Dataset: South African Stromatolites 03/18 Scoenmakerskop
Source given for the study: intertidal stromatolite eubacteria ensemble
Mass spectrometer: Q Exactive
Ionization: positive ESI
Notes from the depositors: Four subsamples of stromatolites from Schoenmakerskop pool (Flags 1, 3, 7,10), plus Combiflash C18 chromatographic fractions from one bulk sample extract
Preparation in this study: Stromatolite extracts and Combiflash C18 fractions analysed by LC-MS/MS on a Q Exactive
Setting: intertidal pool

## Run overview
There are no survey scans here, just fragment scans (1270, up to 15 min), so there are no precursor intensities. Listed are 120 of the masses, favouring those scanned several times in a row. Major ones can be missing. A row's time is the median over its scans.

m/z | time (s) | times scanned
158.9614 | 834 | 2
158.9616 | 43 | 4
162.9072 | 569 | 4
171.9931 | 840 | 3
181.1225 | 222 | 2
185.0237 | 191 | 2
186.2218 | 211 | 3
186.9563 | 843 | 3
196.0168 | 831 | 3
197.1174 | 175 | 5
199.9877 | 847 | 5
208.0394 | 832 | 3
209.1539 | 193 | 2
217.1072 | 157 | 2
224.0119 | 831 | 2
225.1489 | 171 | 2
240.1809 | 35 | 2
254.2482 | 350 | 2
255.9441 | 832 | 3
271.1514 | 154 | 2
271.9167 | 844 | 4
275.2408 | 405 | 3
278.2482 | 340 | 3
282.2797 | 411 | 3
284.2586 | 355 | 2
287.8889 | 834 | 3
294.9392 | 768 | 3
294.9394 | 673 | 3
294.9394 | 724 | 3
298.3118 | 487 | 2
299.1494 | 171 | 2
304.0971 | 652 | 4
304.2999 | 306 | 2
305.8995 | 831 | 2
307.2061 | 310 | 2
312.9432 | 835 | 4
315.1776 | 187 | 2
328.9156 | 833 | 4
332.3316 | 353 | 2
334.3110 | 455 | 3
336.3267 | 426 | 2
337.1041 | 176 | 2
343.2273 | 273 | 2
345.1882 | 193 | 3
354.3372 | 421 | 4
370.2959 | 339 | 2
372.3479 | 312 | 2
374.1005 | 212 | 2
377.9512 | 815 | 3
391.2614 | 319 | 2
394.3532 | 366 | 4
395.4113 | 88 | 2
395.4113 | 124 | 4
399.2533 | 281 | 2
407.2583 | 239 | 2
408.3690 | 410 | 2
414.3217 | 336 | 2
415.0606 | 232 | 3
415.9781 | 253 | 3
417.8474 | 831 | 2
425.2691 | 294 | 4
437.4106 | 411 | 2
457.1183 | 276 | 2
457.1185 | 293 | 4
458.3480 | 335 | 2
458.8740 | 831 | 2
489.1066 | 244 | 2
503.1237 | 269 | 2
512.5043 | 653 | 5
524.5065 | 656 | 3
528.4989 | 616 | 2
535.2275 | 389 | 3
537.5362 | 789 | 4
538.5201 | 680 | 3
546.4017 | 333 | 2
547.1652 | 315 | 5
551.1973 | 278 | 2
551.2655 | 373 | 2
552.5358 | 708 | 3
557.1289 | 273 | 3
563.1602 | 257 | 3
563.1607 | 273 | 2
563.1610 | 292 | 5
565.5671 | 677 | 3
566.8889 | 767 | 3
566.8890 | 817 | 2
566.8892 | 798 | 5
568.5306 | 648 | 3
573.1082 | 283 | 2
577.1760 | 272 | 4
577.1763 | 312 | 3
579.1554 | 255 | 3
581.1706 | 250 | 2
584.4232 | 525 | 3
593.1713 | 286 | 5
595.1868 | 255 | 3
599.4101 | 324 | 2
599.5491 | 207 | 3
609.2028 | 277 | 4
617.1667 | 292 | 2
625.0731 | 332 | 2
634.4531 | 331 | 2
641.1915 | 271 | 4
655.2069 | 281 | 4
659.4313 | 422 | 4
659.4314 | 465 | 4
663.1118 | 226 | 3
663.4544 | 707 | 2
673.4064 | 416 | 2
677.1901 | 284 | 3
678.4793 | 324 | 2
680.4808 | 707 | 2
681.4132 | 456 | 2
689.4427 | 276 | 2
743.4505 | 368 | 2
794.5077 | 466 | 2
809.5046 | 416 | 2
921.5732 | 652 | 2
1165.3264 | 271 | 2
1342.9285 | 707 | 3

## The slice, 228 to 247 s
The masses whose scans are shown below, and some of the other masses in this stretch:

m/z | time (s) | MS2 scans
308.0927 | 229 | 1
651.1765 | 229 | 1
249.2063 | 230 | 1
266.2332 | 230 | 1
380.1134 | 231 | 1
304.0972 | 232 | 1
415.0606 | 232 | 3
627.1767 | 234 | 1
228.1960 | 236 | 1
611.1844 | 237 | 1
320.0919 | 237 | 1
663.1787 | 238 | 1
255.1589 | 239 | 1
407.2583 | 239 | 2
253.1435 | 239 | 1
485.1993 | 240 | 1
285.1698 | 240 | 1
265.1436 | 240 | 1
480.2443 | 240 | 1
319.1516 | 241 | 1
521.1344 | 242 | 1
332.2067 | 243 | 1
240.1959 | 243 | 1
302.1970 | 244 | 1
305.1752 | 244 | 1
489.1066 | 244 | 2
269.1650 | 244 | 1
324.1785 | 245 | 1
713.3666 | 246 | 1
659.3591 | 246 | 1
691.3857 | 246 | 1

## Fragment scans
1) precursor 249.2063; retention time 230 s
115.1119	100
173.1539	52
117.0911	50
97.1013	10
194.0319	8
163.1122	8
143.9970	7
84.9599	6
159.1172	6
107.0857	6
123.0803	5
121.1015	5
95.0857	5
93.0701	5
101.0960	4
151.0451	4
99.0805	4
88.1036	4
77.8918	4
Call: Fragment formulas: 173.1539 C10H21O2+, 115.1119 C7H15O+. Ion C13H29O4+, likely [M+H]+ of C13H28O4; structure open. (p = 0.97) Likely class: Organooxygen compounds.

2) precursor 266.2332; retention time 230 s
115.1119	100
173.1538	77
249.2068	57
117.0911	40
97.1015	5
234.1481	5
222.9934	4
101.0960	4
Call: Appears at about the same time as scan 1, and together they fit one molecule, C13H28O4, as [M+H]+ there and [M+NH4]+ here. Peaks explained: 173.1538 C10H21O2+, 115.1119 C7H15O+. Tentatively Tri(propylene glycol) butyl ether, CCCCOCC(C)OCC(C)OCC(C)O (C13H28O4, [M+NH4]+). (p = 0.58). Likely class: Organooxygen compounds.
Structure candidates for C13H28O4 [M+NH4]+, most likely first:
- Tri(propylene glycol) butyl ether, CCCCOCC(C)OCC(C)OCC(C)O, p=0.58
- 3-[3-(3-butoxypropoxy)propoxy]propan-1-ol, CCCCOCCCOCCCOCCCO, p=0.08
- none of these, p=0.34

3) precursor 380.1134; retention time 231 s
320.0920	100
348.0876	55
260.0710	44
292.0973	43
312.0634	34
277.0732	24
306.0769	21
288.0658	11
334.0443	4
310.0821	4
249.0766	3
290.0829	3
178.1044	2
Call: Assigned ions: 348.0876 C20H14NO5+, 320.0920 C19H14NO4+, 292.0973 C18H14NO3+, 260.0710 C17H10NO2+. Ion formula probably C21H18NO6+. (p = 0.88)

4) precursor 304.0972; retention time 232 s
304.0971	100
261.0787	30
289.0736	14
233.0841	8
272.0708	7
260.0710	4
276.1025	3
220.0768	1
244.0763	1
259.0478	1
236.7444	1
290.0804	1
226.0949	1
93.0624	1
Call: Fragment formulas: 272.0708 C18H10NO2+, 260.0710 C17H10NO2+. Ion C19H14NO3+, likely [M+H]+ of C19H13NO3; structure open. (p = 0.88).
Structure candidates for C19H13NO3 [M+H]+, most likely first:
- 8-(1H-indol-3-yl)-2-methoxynaphthalene-1,4-dione, COC1=CC(=O)c2cccc(-c3c[nH]c4ccccc34)c2C1=O, p=0.30
- none of these, p=0.70

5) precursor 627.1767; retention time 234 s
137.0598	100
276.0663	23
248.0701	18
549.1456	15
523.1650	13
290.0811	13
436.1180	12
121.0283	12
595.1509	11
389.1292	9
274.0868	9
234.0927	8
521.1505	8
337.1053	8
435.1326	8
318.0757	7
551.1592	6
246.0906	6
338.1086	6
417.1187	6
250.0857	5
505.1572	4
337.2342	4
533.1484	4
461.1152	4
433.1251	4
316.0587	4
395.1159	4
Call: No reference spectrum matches. Ranked ion formulas (unconfirmed): C29H31N4O10S+ 0.09. Mass differences fit CH4O to 595.1509. Low-mass fragments fit 137.0598 C8H9O2+.

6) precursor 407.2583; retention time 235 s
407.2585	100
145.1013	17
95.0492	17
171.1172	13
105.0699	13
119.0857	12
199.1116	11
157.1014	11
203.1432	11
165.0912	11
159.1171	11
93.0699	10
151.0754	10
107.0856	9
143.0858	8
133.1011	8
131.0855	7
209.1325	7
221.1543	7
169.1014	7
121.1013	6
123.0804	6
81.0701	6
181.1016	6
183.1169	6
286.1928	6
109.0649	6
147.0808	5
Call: Peaks explained: 171.1172 C13H15+, 145.1013 C11H13+, 95.0492 C6H7O+. Ion formula probably C27H35O3+. (p = 0.84)

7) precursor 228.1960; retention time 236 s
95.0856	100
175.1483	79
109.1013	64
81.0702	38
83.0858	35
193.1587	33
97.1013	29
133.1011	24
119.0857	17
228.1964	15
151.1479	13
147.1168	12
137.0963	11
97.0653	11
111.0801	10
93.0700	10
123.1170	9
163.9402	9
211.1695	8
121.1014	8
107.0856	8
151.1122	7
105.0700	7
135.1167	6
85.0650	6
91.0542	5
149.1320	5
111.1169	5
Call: Peaks explained: 175.1483 C13H19+, 95.0856 C7H11+. Ion formula C13H26NO2+; adduct and structure open. (p = 1.00) Likely class: Fatty Acyls.

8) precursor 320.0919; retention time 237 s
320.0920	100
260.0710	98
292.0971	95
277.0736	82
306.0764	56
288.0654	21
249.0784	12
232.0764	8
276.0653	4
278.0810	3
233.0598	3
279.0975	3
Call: Peaks explained: 306.0764 C18H12NO4+, 292.0971 C18H14NO3+, 260.0710 C17H10NO2+. Ion formula C19H14NO4+; adduct and structure open. (p = 1.00)

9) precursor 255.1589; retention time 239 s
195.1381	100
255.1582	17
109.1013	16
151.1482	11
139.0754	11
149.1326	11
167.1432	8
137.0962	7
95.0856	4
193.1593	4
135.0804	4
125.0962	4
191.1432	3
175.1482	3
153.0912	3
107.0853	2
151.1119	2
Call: Fragment formulas: 195.1381 C12H19O2+, 151.1482 C11H19+, 109.1013 C8H13+. Ion formula C14H23O4+; adduct and structure open. (p = 0.99)

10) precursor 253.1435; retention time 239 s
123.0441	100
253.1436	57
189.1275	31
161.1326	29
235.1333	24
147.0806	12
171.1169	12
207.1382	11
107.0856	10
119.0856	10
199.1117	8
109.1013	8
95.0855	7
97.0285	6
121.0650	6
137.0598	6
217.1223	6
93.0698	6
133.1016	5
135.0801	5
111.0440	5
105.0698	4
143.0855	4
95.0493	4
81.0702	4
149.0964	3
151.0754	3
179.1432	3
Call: Assigned ions: 189.1275 C13H17O+, 123.0441 C7H7O2+. Ion formula C14H21O4+; adduct and structure open. (p = 1.00)

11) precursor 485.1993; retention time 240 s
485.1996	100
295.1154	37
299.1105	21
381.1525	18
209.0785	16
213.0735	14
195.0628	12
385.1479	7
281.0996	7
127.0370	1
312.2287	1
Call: Fragments: 381.1525 C17H26NaO8+, 299.1105 C12H20NaO7+, 295.1154 C13H20NaO6+. Ion C21H34NaO11+, likely [M+Na]+ of C21H34O11; structure open. (p = 1.00). Likely class: Carboxylic acids and derivatives.
Structure candidates for C21H34O11 [M+Na]+, most likely first:
- COC(=O)CC(C)OC(=O)CC(C)OC(=O)CC(C)OC(=O)CC(C)OC(=O)CC(C)O (in silico), p=0.23
- none of these, p=0.77

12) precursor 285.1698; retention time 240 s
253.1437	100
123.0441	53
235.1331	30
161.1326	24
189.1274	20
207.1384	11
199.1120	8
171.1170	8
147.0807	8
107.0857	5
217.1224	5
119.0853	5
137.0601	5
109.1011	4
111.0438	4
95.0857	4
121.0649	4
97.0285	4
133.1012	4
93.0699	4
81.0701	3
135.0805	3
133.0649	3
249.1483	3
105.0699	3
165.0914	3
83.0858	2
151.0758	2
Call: Peaks explained: 253.1437 C14H21O4+, 235.1331 C14H19O3+, 161.1326 C12H17+, 123.0441 C7H7O2+. Ion formula C15H25O5+; adduct and structure open. (p = 1.00)

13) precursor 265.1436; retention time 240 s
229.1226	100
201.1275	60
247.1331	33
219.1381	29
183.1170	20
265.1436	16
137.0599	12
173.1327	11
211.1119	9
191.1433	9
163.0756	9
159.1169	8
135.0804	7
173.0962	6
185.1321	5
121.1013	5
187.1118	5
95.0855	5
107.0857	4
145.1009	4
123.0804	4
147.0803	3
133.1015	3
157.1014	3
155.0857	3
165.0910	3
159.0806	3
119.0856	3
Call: Fragments: 247.1331 C15H19O3+, 229.1226 C15H17O2+, 219.1381 C14H19O2+, 201.1275 C14H17O+. Ion formula C15H21O4+; adduct and structure open. (p = 1.00) Likely class: Prenol lipids.

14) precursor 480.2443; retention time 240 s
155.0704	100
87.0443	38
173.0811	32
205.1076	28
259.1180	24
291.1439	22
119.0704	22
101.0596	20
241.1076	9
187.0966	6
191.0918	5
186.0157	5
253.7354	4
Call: Comes out with scan 11, and the two masses fit one molecule, C21H34O11, as [M+Na]+ there and [M+NH4]+ here. So this ion is probably C21H38NO11+.
Structure candidates for C21H34O11 [M+NH4]+, most likely first:
- COC(=O)CC(C)OC(=O)CC(C)OC(=O)CC(C)OC(=O)CC(C)OC(=O)CC(C)O (in silico), p=0.18
- none of these, p=0.82

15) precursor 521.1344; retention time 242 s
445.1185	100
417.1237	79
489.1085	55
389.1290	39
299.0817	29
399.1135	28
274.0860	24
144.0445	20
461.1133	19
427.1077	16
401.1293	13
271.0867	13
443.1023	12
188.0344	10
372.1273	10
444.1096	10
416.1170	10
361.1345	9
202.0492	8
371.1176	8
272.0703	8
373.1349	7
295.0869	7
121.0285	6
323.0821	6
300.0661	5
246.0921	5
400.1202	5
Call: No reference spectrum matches. Ranked ion formulas (unconfirmed): C30H21N2O7+ 0.25. Mass differences fit CH4O to 489.1085, C2H4O2 to 461.1133.

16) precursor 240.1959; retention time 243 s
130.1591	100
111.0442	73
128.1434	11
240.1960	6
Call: Ion C14H26NO2+, likely [M+H]+ of C14H25NO2; structure open. (p = 0.92).
Structure candidates for C14H25NO2 [M+H]+, most likely first:
- [5-[(octylamino)methyl]furan-2-yl]methanol, CCCCCCCCNCc1ccc(CO)o1, p=0.45
- [5-[(dibutylamino)methyl]furan-2-yl]methanol, CCCCN(CCCC)Cc1ccc(CO)o1, p=0.24
- [5-[[bis(2-methylpropyl)amino]methyl]furan-2-yl]methanol, CC(C)CN(Cc1ccc(CO)o1)CC(C)C, p=0.04
- none of these, p=0.27

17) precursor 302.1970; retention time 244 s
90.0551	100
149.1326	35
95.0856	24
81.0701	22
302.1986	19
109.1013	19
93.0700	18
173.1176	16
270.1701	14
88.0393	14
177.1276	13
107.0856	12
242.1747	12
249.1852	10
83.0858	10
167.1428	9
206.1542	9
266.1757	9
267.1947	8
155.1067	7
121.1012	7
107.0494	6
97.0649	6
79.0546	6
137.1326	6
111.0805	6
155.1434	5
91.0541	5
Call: Assigned ions: 149.1326 C11H17+, 90.0551 C3H8NO2+. Ion C15H28NO5+, likely [M+H]+ of C15H27NO5; structure open. (p = 0.83) Likely class: Carboxylic acids and derivatives.

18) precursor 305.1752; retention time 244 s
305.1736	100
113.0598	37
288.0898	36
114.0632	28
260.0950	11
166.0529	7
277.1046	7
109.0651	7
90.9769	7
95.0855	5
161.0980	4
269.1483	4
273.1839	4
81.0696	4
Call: Assigned ions: 113.0598 C6H9O2+, 109.0651 C7H9O+, 95.0855 C7H11+, 81.0696 C6H9+. Ion formula probably C18H25O4+.

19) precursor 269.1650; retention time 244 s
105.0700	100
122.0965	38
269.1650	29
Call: Tentatively 1,3-Diphenethylurea, O=C(NCCc1ccccc1)NCCc1ccccc1 (C17H20N2O, [M+H]+). (p = 0.55). Likely class: Benzene and substituted derivatives.
Structure candidates for C17H20N2O [M+H]+, most likely first:
- 1,3-Diphenethylurea, O=C(NCCc1ccccc1)NCCc1ccccc1, p=0.55
- none of these, p=0.45

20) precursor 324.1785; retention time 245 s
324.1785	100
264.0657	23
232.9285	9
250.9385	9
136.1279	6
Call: Comes out with scan 17, and the two masses fit one molecule, C15H27NO5, as [M+H]+ there and [M+Na]+ here. That would make the ion C15H27NNaO5+.

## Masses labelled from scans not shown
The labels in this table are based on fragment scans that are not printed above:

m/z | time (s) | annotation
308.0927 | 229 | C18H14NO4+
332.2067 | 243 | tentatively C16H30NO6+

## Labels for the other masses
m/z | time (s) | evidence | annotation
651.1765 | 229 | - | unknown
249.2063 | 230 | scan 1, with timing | probably [M+H]+ of the molecule that gives 266.2332 (tentatively Tri(propylene glycol) butyl ether), usually a lab contaminant
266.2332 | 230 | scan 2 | tentatively Tri(propylene glycol) butyl ether, C13H28O4 [M+NH4]+, usually a lab contaminant
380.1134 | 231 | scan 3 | tentatively C21H18NO6+
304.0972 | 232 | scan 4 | probably C19H13NO3 [M+H]+
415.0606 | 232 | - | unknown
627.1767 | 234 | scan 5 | unknown
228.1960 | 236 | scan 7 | C13H26NO2+
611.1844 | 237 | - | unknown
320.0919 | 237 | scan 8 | C19H14NO4+
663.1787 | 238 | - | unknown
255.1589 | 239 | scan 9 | C14H23O4+
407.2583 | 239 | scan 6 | tentatively C27H35O3+
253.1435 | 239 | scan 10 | C14H21O4+
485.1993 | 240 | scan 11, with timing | probably [M+Na]+ of the molecule that gives 480.2443 (C21H34O11)
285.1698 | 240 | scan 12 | C15H25O5+
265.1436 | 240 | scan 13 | C15H21O4+
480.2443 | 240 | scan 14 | probably C21H34O11 [M+NH4]+
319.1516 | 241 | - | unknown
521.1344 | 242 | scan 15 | unknown
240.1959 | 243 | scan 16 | probably C14H25NO2 [M+H]+
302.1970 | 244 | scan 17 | probably C15H27NO5 [M+H]+
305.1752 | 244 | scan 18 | tentatively C18H25O4+
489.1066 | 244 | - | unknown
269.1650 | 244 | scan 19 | tentatively 1,3-Diphenethylurea, C17H20N2O [M+H]+
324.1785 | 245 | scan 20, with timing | probably [M+Na]+ of the molecule that gives 302.1970 (C15H27NO5)
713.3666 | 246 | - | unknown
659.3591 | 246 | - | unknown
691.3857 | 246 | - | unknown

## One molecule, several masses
- At 230 s, 2 masses probably come from one molecule, tentatively Tri(propylene glycol) butyl ether (C13H28O4), usually a lab contaminant: 266.2332 [M+NH4]+ and 249.2063 [M+H]+.
- At 240 s, 2 masses probably come from one molecule, C21H34O11: 480.2443 [M+NH4]+ and 485.1993 [M+Na]+.
- At 244 s, 2 masses probably come from one molecule, C15H27NO5: 302.1970 [M+H]+ and 324.1785 [M+Na]+.